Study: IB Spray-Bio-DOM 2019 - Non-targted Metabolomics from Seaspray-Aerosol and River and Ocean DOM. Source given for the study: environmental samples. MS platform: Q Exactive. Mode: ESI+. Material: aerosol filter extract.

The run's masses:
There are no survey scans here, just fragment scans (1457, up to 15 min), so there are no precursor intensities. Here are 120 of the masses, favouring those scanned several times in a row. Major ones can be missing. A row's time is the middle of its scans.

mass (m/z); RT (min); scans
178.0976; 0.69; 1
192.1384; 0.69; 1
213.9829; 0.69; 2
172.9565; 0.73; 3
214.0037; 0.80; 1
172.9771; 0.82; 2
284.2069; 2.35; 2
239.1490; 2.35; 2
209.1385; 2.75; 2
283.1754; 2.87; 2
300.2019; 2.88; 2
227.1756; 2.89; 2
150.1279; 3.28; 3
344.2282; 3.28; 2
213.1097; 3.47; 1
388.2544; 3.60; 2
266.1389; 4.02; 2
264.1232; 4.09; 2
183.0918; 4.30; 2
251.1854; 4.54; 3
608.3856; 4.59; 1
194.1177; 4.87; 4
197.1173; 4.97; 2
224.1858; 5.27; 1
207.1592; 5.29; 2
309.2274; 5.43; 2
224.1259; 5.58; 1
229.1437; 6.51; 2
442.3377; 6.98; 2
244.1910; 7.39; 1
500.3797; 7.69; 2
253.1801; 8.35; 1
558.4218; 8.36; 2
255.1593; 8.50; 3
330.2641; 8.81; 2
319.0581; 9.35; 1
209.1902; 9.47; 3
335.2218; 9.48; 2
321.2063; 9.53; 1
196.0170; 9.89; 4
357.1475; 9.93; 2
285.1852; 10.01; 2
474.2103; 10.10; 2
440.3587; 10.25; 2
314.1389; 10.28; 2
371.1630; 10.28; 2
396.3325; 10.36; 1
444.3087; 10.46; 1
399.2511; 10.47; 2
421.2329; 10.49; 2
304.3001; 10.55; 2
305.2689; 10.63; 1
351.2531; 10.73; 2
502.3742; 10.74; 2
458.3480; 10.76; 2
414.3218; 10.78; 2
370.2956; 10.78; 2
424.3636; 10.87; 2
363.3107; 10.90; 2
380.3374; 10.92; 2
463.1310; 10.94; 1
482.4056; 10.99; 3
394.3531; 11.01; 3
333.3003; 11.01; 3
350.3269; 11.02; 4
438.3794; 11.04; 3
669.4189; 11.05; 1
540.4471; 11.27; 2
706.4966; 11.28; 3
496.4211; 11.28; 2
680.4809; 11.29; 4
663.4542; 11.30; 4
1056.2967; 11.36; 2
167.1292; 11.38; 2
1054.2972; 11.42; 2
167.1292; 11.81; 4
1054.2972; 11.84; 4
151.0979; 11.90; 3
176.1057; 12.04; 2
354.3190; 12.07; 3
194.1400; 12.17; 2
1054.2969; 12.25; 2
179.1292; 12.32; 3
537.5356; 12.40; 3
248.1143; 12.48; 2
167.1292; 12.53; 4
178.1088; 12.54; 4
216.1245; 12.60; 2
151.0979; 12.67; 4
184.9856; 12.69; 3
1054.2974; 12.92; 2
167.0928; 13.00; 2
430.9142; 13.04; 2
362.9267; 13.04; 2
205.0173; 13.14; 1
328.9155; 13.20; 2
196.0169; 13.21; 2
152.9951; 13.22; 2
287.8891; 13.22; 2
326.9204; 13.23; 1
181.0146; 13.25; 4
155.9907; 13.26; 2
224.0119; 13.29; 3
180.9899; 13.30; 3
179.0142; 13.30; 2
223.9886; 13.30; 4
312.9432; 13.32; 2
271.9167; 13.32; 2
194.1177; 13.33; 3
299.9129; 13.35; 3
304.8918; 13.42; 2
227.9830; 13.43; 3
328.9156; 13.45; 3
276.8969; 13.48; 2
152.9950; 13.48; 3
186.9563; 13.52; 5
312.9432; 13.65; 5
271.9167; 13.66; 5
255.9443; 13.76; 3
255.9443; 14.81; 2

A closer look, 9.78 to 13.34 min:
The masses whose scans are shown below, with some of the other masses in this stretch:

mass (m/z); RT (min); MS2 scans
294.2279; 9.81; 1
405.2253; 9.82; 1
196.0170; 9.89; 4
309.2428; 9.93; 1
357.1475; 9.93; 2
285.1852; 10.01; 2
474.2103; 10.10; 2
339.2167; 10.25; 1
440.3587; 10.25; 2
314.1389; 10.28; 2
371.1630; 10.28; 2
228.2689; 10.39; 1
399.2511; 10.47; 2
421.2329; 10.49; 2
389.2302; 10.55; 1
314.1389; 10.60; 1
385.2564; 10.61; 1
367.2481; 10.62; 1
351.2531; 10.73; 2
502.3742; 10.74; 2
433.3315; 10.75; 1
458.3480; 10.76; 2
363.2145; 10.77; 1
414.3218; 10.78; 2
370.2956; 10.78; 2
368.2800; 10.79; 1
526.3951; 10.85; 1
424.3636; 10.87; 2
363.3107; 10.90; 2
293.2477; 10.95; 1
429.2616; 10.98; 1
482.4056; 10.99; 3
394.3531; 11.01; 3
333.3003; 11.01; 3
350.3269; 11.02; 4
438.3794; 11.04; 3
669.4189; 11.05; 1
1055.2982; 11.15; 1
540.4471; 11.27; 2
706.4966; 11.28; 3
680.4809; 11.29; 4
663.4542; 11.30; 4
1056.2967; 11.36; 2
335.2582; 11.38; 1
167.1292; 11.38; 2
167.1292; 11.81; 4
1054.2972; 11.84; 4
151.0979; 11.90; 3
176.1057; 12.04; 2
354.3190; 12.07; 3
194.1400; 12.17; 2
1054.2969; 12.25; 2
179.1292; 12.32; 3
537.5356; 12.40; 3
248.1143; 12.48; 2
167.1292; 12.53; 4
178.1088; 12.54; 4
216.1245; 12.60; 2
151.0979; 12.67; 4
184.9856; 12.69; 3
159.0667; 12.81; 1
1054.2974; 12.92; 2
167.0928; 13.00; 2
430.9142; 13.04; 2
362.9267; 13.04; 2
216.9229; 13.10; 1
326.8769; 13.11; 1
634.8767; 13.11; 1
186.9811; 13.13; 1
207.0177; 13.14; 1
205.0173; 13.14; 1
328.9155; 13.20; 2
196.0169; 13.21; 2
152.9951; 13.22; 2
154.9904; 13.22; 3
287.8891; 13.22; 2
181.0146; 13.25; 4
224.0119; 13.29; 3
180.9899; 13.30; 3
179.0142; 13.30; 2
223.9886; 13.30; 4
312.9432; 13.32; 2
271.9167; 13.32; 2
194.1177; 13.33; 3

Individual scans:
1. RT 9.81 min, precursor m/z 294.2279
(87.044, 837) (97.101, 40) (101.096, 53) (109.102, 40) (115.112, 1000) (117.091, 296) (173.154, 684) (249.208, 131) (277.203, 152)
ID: Likely formula C14H28O5 ([M+NH4]+, ion C14H32NO5+). Estimated probability 0.98.
Assigned peaks: 173.154 C10H21O2+; 117.091 C6H13O2+; 115.112 C7H15O+; 101.096 C6H13O+; 87.044 C4H7O2+
Ranked candidates for C14H28O5 [M+NH4]+: 2-[2-(2-butoxypropoxy)propoxy]propyl formate, CCCCOC(C)COC(C)COC(C)COC=O 9%; CCCCOCC(C)OCC(C)OCC(C)OC=O (in silico) 7%; CCCCOCCCOCCCOCCCOC=O (in silico) 3%; 2-[2-(2-butan-2-yloxypropoxy)propoxy]propyl formate, CCC(C)OC(C)COC(C)COC(C)COC=O 3%; not listed 78%

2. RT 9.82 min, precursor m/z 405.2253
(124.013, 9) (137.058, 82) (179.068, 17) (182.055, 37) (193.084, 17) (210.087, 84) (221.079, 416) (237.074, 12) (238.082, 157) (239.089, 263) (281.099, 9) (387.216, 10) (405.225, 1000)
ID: Likely formula C21H34O6 ([M+Na]+, ion C21H34NaO6+). Estimated probability 0.97.
Assigned peaks: 405.225 precursor; 239.089 C10H16NaO5+; 221.079 C10H14NaO4+; 193.084 C9H14NaO3+; 179.068 C8H12NaO3+; 137.058 C6H10NaO2+

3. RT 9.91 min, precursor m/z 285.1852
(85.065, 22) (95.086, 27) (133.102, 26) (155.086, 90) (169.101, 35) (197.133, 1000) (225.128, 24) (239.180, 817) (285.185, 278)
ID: The ion is C19H25O2+. Estimated probability 1.00.
Assigned peaks: 285.185 precursor; 239.180 C18H23+ (CH2O2 lost); 197.133 C15H17+ (C4H8O2 lost); 155.086 C12H11+

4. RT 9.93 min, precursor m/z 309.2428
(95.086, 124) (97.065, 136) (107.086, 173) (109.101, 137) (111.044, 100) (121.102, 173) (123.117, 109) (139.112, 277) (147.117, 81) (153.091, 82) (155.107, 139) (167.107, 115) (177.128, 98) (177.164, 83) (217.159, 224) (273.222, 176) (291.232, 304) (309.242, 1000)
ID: The ion is C19H33O3+. Estimated probability 1.00.
Assigned peaks: 309.242 precursor; 291.232 C19H31O2+ (H2O lost); 273.222 C19H29O+ (2 H2O lost); 177.164 C13H21+; 177.128 C12H17O+; 167.107 C10H15O2+; 155.107 C9H15O2+; 153.091 C9H13O2+; 147.117 C11H15+; 139.112 C9H15O+; 123.117 C9H15+; 121.102 C9H13+; 111.044 C6H7O2+; 109.101 C8H13+; 107.086 C8H11+; 97.065 C6H9O+; 95.086 C7H11+

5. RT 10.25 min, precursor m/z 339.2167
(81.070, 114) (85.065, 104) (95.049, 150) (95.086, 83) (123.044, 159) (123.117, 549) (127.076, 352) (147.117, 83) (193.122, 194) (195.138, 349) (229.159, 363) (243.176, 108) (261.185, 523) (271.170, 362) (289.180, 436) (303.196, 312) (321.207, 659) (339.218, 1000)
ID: The ion is C19H31O5+. Estimated probability 1.00.
Assigned peaks: 339.218 precursor; 321.207 C19H29O4+ (H2O lost); 303.196 C19H27O3+ (2 H2O lost); 289.180 C18H25O3+; 271.170 C18H23O2+; 261.185 C17H25O2+ (C2H6O3 lost); 229.159 C16H21O+; 195.138 C12H19O2+; 193.122 C12H17O2+; 147.117 C11H15+; 127.076 C7H11O2+; 123.117 C9H15+; 123.044 C7H7O2+; 95.086 C7H11+; 95.049 C6H7O+; 85.065 C5H9O+; 81.070 C6H9+

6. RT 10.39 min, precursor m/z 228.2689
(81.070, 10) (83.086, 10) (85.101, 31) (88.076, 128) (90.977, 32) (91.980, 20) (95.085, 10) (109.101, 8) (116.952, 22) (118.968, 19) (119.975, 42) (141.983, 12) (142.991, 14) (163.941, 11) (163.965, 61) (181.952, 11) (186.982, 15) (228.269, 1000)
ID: Ion formula probably C15H34N+. This spectrum alone may not be enough to confirm it.

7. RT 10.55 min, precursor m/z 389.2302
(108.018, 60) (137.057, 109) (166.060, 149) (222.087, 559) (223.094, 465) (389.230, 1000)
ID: Likely formula C21H34O5 ([M+Na]+, ion C21H34NaO5+). Estimated probability 0.87.
Assigned peaks: 389.230 precursor; 223.094 C10H16NaO4+; 137.057 C6H10NaO2+

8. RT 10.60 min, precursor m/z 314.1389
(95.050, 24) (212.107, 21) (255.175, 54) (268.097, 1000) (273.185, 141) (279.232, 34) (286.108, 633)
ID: [M+H]+ of C18H19NO4; best candidate, uncertain: Coumarin 314, CCOC(=O)c1cc2cc3c4c(c2oc1=O)CCCN4CCC3. Estimated probability 0.62. Likely class: Coumarins and derivatives.
Assigned peaks: 286.108 C16H16NO4+ (C2H4 lost); 268.097 C16H14NO3+ (C2H6O lost)
Ranked candidates for C18H19NO4 [M+H]+: Coumarin 314, CCOC(=O)c1cc2cc3c4c(c2oc1=O)CCCN4CCC3 62%; not listed 38%

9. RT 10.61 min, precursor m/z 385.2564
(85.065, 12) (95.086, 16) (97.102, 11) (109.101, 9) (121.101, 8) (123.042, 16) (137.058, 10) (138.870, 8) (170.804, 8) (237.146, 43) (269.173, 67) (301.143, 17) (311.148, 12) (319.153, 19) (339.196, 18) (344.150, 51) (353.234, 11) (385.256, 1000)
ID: Ion formula probably C19H38NaO6+. Estimated probability 0.55.
Assigned peaks: 385.256 precursor; 269.173 C13H26NaO4+; 237.146 C12H22NaO3+; 137.058 C6H10NaO2+; 123.042 C5H8NaO2+; 121.101 C9H13+; 109.101 C8H13+; 97.102 C7H13+; 95.086 C7H11+; 85.065 C5H9O+

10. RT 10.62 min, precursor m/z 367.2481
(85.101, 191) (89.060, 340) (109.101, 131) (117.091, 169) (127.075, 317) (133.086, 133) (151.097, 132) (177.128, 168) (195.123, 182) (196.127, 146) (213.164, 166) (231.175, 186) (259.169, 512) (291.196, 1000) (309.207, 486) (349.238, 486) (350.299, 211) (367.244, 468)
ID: Comes out with scan 7, and the two masses fit one molecule, C21H34O5, as [M+Na]+ there and [M+H]+ here. So this ion is probably C21H35O5+.
Assigned peaks: 367.244 precursor; 349.238 C21H33O4+ (H2O lost); 309.207 C18H29O4+ (C3H6O lost); 291.196 C18H27O3+ (C3H8O2 lost); 231.175 C16H23O+; 195.123 C8H19O5+; 177.128 C12H17O+; 151.097 C6H15O4+; 127.075 C7H11O2+; 117.091 C6H13O2+; 109.101 C8H13+; 85.101 C6H13+

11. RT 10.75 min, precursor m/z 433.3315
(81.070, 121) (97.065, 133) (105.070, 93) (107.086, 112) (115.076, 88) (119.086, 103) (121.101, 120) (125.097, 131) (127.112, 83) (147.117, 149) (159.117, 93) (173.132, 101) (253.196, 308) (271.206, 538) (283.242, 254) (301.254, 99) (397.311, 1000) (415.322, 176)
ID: The ion is C27H45O4+. Estimated probability 1.00.
Assigned peaks: 415.322 C27H43O3+ (H2O lost); 397.311 C27H41O2+ (2 H2O lost); 301.254 C21H33O+; 283.242 C21H31+; 271.206 C19H27O+; 173.132 C13H17+; 159.117 C12H15+; 147.117 C11H15+; 127.112 C8H15O+; 125.097 C8H13O+; 121.101 C9H13+; 119.086 C9H11+; 115.076 C6H11O2+; 107.086 C8H11+; 105.070 C8H9+; 97.065 C6H9O+; 81.070 C6H9+

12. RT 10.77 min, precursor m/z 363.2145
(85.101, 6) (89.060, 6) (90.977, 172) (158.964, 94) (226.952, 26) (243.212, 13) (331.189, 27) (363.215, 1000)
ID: Ion formula probably C19H32NaO5+. Another ion of the same compound would help confirm this.

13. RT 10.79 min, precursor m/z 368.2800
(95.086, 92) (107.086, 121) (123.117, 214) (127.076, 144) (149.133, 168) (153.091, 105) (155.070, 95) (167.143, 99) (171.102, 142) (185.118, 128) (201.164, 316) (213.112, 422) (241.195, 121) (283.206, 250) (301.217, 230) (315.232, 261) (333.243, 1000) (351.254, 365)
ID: Likely formula C21H34O4 ([M+NH4]+, ion C21H38NO4+). Estimated probability 0.99. Likely class: Prenol lipids.
Assigned peaks: 351.254 C21H35O4+ (NH3 lost); 333.243 C21H33O3+ (H2O + NH3 lost); 315.232 C21H31O2+ (2 H2O + NH3 lost); 301.217 C20H29O2+; 283.206 C20H27O+; 241.195 C18H25+; 213.112 C11H17O4+; 201.164 C15H21+; 185.118 C10H17O3+; 171.102 C9H15O3+; 167.143 C11H19O+; 155.070 C8H11O3+; 153.091 C9H13O2+; 149.133 C11H17+; 127.076 C7H11O2+; 123.117 C9H15+; 107.086 C8H11+; 95.086 C7H11+

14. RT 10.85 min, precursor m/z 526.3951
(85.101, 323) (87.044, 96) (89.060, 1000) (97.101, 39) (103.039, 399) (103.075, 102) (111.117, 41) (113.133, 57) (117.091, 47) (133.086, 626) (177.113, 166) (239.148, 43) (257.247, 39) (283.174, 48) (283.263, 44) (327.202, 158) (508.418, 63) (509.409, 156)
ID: Likely formula C26H52O9 ([M+NH4]+, ion C26H56NO9+). Estimated probability 0.96.
Assigned peaks: 327.202 C14H31O8+; 283.263 C18H35O2+; 177.113 C8H17O4+; 133.086 C6H13O3+; 117.091 C6H13O2+; 113.133 C8H17+; 111.117 C8H15+; 103.075 C5H11O2+; 103.039 C4H7O3+; 89.060 C4H9O2+; 87.044 C4H7O2+; 85.101 C6H13+
Ranked candidates for C26H52O9 [M+NH4]+: CCCCCCCCCCCCOCCOCCOCCOCCOCCOCCOCC(=O)O 18%; not listed 82%

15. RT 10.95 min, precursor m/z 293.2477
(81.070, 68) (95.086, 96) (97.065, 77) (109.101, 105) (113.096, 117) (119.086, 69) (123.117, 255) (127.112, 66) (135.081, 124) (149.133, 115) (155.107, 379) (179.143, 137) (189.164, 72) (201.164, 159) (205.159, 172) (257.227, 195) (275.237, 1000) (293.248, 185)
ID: Likely formula C19H32O2 ([M+H]+, ion C19H33O2+). Estimated probability 0.90.
Assigned peaks: 293.248 precursor; 275.237 C19H31O+ (H2O lost); 257.227 C19H29+ (2 H2O lost); 205.159 C14H21O+ (C5H12O lost); 189.164 C14H21+; 179.143 C12H19O+; 155.107 C9H15O2+; 149.133 C11H17+; 135.081 C9H11O+; 127.112 C8H15O+; 123.117 C9H15+; 119.086 C9H11+; 113.096 C7H13O+; 109.101 C8H13+; 97.065 C6H9O+; 95.086 C7H11+; 81.070 C6H9+

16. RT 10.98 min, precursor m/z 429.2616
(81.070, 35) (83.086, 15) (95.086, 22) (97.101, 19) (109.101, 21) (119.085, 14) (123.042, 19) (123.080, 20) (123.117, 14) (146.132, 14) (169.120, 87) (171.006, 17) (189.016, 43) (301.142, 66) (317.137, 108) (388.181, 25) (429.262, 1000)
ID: Likely formula C24H38O5 ([M+Na]+, ion C24H38NaO5+). Estimated probability 0.94.
Assigned peaks: 429.262 precursor; 317.137 C16H22NaO5+; 301.142 C16H22NaO4+; 189.016 C8H6NaO4+; 169.120 C8H18NaO2+; 123.117 C9H15+; 123.080 C8H11O+; 123.042 C5H8NaO2+; 119.085 C9H11+; 109.101 C8H13+; 97.101 C7H13+; 95.086 C7H11+; 83.086 C6H11+; 81.070 C6H9+

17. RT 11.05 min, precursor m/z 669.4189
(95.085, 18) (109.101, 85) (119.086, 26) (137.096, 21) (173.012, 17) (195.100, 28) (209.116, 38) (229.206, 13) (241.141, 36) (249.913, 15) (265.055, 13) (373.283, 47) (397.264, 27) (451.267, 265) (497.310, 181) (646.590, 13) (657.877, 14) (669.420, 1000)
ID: Likely formula C34H62O11 ([M+Na]+, ion C34H62NaO11+). Estimated probability 0.95.
Assigned peaks: 669.420 precursor; 451.267 C23H40NaO7+; 265.055 C9H13O9+; 241.141 C11H22NaO4+; 209.116 C10H18NaO3+; 195.100 C9H16NaO3+; 137.096 C9H13O+; 119.086 C9H11+; 109.101 C8H13+; 95.085 C7H11+

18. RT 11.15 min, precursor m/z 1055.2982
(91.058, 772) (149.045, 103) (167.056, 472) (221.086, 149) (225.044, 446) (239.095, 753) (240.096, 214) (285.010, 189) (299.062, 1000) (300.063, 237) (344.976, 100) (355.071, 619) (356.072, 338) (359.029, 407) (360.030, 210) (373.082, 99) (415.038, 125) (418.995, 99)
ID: Likely siloxane background ion. Estimated probability 0.95.

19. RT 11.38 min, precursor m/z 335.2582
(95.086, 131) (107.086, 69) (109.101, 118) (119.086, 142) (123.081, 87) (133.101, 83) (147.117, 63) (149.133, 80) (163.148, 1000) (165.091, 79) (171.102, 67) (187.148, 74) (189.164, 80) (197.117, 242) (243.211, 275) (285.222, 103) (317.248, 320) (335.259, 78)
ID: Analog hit: Grindelic acid | CC1=CCC2C(C)(C)CCCC2(C)C12CCC(C)(CC(=O)O)O2 | [M+H]+ | delta +14.0157 | +CH2. 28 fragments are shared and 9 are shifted. Formula C21H34O3, [M+H]+. Suggests one more CH2 (methylated form or homolog). The formula is firmer than the structure.
Assigned peaks: 335.259 precursor; 317.248 C21H33O2+ (H2O lost); 285.222 C20H29O+; 243.211 C18H27+ (C3H8O3 lost); 197.117 C11H17O3+; 189.164 C14H21+; 187.148 C14H19+; 171.102 C9H15O3+; 163.148 C12H19+; 149.133 C11H17+; 147.117 C11H15+; 133.101 C10H13+; 119.086 C9H11+; 109.101 C8H13+; 107.086 C8H11+; 95.086 C7H11+

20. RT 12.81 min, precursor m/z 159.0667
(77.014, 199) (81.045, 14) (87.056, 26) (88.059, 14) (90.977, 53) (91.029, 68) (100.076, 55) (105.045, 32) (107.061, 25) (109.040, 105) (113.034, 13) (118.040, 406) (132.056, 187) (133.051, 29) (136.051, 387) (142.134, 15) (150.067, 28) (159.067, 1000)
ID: The ion is C8H7N4+. Estimated probability 0.94.
Assigned peaks: 159.067 precursor; 133.051 C6H5N4+ (C2H2 lost); 132.056 C7H6N3+ (HCN lost); 118.040 C6H4N3+ (C2H3N lost); 105.045 C6H5N2+ (C2H2N2 lost); 91.029 C5H3N2+ (C3H4N2 lost); 77.014 C4HN2+ (C4H6N2 lost)

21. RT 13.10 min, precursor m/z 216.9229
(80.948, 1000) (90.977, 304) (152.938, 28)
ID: Probably not a sample metabolite as such: salt cluster ion, C2H2O4ClNa4+. Estimated probability 0.97.

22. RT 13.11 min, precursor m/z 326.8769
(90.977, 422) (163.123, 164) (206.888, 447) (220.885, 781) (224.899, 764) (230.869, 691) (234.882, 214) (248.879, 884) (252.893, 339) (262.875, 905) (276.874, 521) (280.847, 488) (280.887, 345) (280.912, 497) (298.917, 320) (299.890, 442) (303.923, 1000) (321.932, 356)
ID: Likely inorganic or metal-containing ion. Estimated probability 0.80.

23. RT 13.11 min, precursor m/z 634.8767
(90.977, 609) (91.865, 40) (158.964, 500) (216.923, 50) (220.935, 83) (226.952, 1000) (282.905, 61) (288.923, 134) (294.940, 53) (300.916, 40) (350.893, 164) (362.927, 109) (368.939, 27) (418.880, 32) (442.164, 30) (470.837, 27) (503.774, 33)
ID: Likely salt cluster ion. Estimated probability 0.80.

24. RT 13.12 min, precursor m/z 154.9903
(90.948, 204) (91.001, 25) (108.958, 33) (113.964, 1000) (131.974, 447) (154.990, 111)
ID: Likely inorganic or metal-containing ion. Estimated probability 0.80.

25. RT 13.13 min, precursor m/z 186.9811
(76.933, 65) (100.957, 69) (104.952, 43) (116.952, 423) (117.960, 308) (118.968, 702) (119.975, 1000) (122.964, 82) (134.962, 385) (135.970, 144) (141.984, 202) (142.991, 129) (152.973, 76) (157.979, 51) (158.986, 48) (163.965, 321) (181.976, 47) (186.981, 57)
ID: Likely inorganic or metal-containing ion. Estimated probability 0.80.

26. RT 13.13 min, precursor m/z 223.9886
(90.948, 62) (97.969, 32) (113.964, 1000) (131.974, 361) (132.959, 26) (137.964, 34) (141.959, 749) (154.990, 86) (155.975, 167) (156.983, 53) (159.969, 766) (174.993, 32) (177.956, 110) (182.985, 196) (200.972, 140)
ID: Likely inorganic or metal-containing ion. Estimated probability 0.80.

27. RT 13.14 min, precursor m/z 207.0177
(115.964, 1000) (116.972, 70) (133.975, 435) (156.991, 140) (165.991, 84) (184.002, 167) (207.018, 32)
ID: Likely inorganic or metal-containing ion. This scan alone may not settle the call. Estimated probability 0.78.

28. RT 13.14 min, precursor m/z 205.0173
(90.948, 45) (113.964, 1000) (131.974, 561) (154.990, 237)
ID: Likely inorganic or metal-containing ion. Estimated probability 0.80.

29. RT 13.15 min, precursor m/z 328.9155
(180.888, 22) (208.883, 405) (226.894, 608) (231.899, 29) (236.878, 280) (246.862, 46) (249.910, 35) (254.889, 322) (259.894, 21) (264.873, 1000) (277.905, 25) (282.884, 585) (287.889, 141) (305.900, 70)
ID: Likely inorganic or metal-containing ion. Estimated probability 0.80.

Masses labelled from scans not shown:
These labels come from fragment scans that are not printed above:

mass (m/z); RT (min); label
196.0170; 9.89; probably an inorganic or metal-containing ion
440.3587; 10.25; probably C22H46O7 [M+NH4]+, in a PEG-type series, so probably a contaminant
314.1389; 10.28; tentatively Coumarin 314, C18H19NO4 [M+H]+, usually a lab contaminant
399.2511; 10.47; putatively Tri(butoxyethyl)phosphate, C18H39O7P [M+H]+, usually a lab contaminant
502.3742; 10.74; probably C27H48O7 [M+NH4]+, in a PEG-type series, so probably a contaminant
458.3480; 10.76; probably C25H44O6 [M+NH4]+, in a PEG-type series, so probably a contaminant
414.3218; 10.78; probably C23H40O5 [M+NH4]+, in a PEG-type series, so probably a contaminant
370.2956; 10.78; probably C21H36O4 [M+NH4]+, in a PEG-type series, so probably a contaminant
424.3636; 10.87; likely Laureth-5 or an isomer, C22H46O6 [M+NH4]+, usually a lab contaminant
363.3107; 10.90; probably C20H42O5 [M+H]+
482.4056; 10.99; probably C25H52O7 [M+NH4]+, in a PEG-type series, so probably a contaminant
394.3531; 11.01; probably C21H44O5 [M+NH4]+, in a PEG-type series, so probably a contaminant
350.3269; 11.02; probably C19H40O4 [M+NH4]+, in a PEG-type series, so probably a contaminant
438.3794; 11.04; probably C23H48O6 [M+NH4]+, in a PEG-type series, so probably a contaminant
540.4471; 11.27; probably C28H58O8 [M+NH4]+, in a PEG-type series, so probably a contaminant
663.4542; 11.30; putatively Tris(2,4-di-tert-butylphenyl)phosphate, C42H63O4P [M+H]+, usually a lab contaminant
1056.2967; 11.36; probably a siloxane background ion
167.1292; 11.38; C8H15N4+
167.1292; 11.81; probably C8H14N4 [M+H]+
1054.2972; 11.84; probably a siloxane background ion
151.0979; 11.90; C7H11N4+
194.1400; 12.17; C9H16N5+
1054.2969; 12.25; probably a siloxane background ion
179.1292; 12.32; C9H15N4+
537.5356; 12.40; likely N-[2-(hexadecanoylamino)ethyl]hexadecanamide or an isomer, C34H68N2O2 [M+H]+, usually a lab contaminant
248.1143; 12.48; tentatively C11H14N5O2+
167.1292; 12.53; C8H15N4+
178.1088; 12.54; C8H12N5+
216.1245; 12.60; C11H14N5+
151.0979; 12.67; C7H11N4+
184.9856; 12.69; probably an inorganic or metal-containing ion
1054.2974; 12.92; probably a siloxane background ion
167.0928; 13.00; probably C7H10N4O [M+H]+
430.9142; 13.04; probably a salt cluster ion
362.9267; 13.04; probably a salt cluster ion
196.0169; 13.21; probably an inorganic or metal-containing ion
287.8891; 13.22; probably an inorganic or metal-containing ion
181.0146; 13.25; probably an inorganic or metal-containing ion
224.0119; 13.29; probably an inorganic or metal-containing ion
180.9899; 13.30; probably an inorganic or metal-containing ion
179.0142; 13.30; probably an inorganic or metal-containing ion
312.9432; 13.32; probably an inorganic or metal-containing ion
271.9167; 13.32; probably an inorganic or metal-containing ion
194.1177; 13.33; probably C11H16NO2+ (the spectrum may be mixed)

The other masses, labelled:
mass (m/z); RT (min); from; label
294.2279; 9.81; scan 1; probably C14H28O5 [M+NH4]+
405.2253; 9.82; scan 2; probably C21H34O6 [M+Na]+
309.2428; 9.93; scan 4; C19H33O3+
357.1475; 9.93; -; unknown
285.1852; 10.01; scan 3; C19H25O2+
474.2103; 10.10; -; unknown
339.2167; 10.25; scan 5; C19H31O5+
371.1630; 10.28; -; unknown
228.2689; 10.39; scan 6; tentatively C15H34N+
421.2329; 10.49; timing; probably [M+Na]+ of the molecule that gives 399.2511 (putatively Tri(butoxyethyl)phosphate), usually a lab contaminant
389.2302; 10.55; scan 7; probably C21H34O5 [M+Na]+
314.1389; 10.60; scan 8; tentatively Coumarin 314, C18H19NO4 [M+H]+, usually a lab contaminant
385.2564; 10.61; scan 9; tentatively C19H38NaO6+
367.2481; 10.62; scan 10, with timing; probably [M+H]+ of the molecule that gives 389.2302 (C21H34O5)
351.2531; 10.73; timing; probably [M+H]+ of the molecule that gives 368.2800 (C21H34O4)
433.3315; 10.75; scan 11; C27H45O4+
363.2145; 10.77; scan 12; tentatively C19H32NaO5+
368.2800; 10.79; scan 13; probably C21H34O4 [M+NH4]+
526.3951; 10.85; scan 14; probably C26H52O9 [M+NH4]+
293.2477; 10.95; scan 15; probably C19H32O2 [M+H]+
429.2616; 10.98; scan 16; probably C24H38O5 [M+Na]+
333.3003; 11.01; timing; probably [M+H]+ of the molecule that gives 350.3269 (C19H40O4), in a PEG-type series, so probably a contaminant
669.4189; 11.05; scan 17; probably C34H62O11 [M+Na]+
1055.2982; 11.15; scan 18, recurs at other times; probably a siloxane background ion (perhaps background, or a peak's tail)
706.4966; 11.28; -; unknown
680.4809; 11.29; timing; probably [M+NH4]+ of the molecule that gives 663.4542 (putatively Tris(2,4-di-tert-butylphenyl)phosphate), usually a lab contaminant
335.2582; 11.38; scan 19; probably C21H34O3 [M+H]+
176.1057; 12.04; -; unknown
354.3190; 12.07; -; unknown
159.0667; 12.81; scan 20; C8H7N4+
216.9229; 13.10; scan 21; probably a salt cluster ion
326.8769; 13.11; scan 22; probably an inorganic or metal-containing ion
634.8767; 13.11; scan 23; probably a salt cluster ion
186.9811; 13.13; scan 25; probably an inorganic or metal-containing ion
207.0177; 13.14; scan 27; probably an inorganic or metal-containing ion
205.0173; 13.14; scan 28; probably an inorganic or metal-containing ion
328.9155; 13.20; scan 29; probably an inorganic or metal-containing ion
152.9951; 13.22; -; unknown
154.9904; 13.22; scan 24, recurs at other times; probably an inorganic or metal-containing ion (perhaps background, or a peak's tail)
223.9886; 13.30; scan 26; probably an inorganic or metal-containing ion

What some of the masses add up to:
- At 10.47 min, 2 masses probably come from one molecule, putatively Tri(butoxyethyl)phosphate (C18H39O7P), usually a lab contaminant: 399.2511 [M+H]+ and 421.2329 [M+Na]+.
- At 10.55 min, 2 masses probably come from one molecule, C21H34O5: 389.2302 [M+Na]+ and 367.2481 [M+H]+.
- At 10.79 min, 2 masses probably come from one molecule, C21H34O4: 368.2800 [M+NH4]+ and 351.2531 [M+H]+.
- At 11.02 min, 2 masses probably come from one molecule, C19H40O4, in a PEG-type series, so probably a contaminant: 350.3269 [M+NH4]+ and 333.3003 [M+H]+.
- At 11.30 min, 2 masses probably come from one molecule, putatively Tris(2,4-di-tert-butylphenyl)phosphate (C42H63O4P), usually a lab contaminant: 663.4542 [M+H]+ and 680.4809 [M+NH4]+.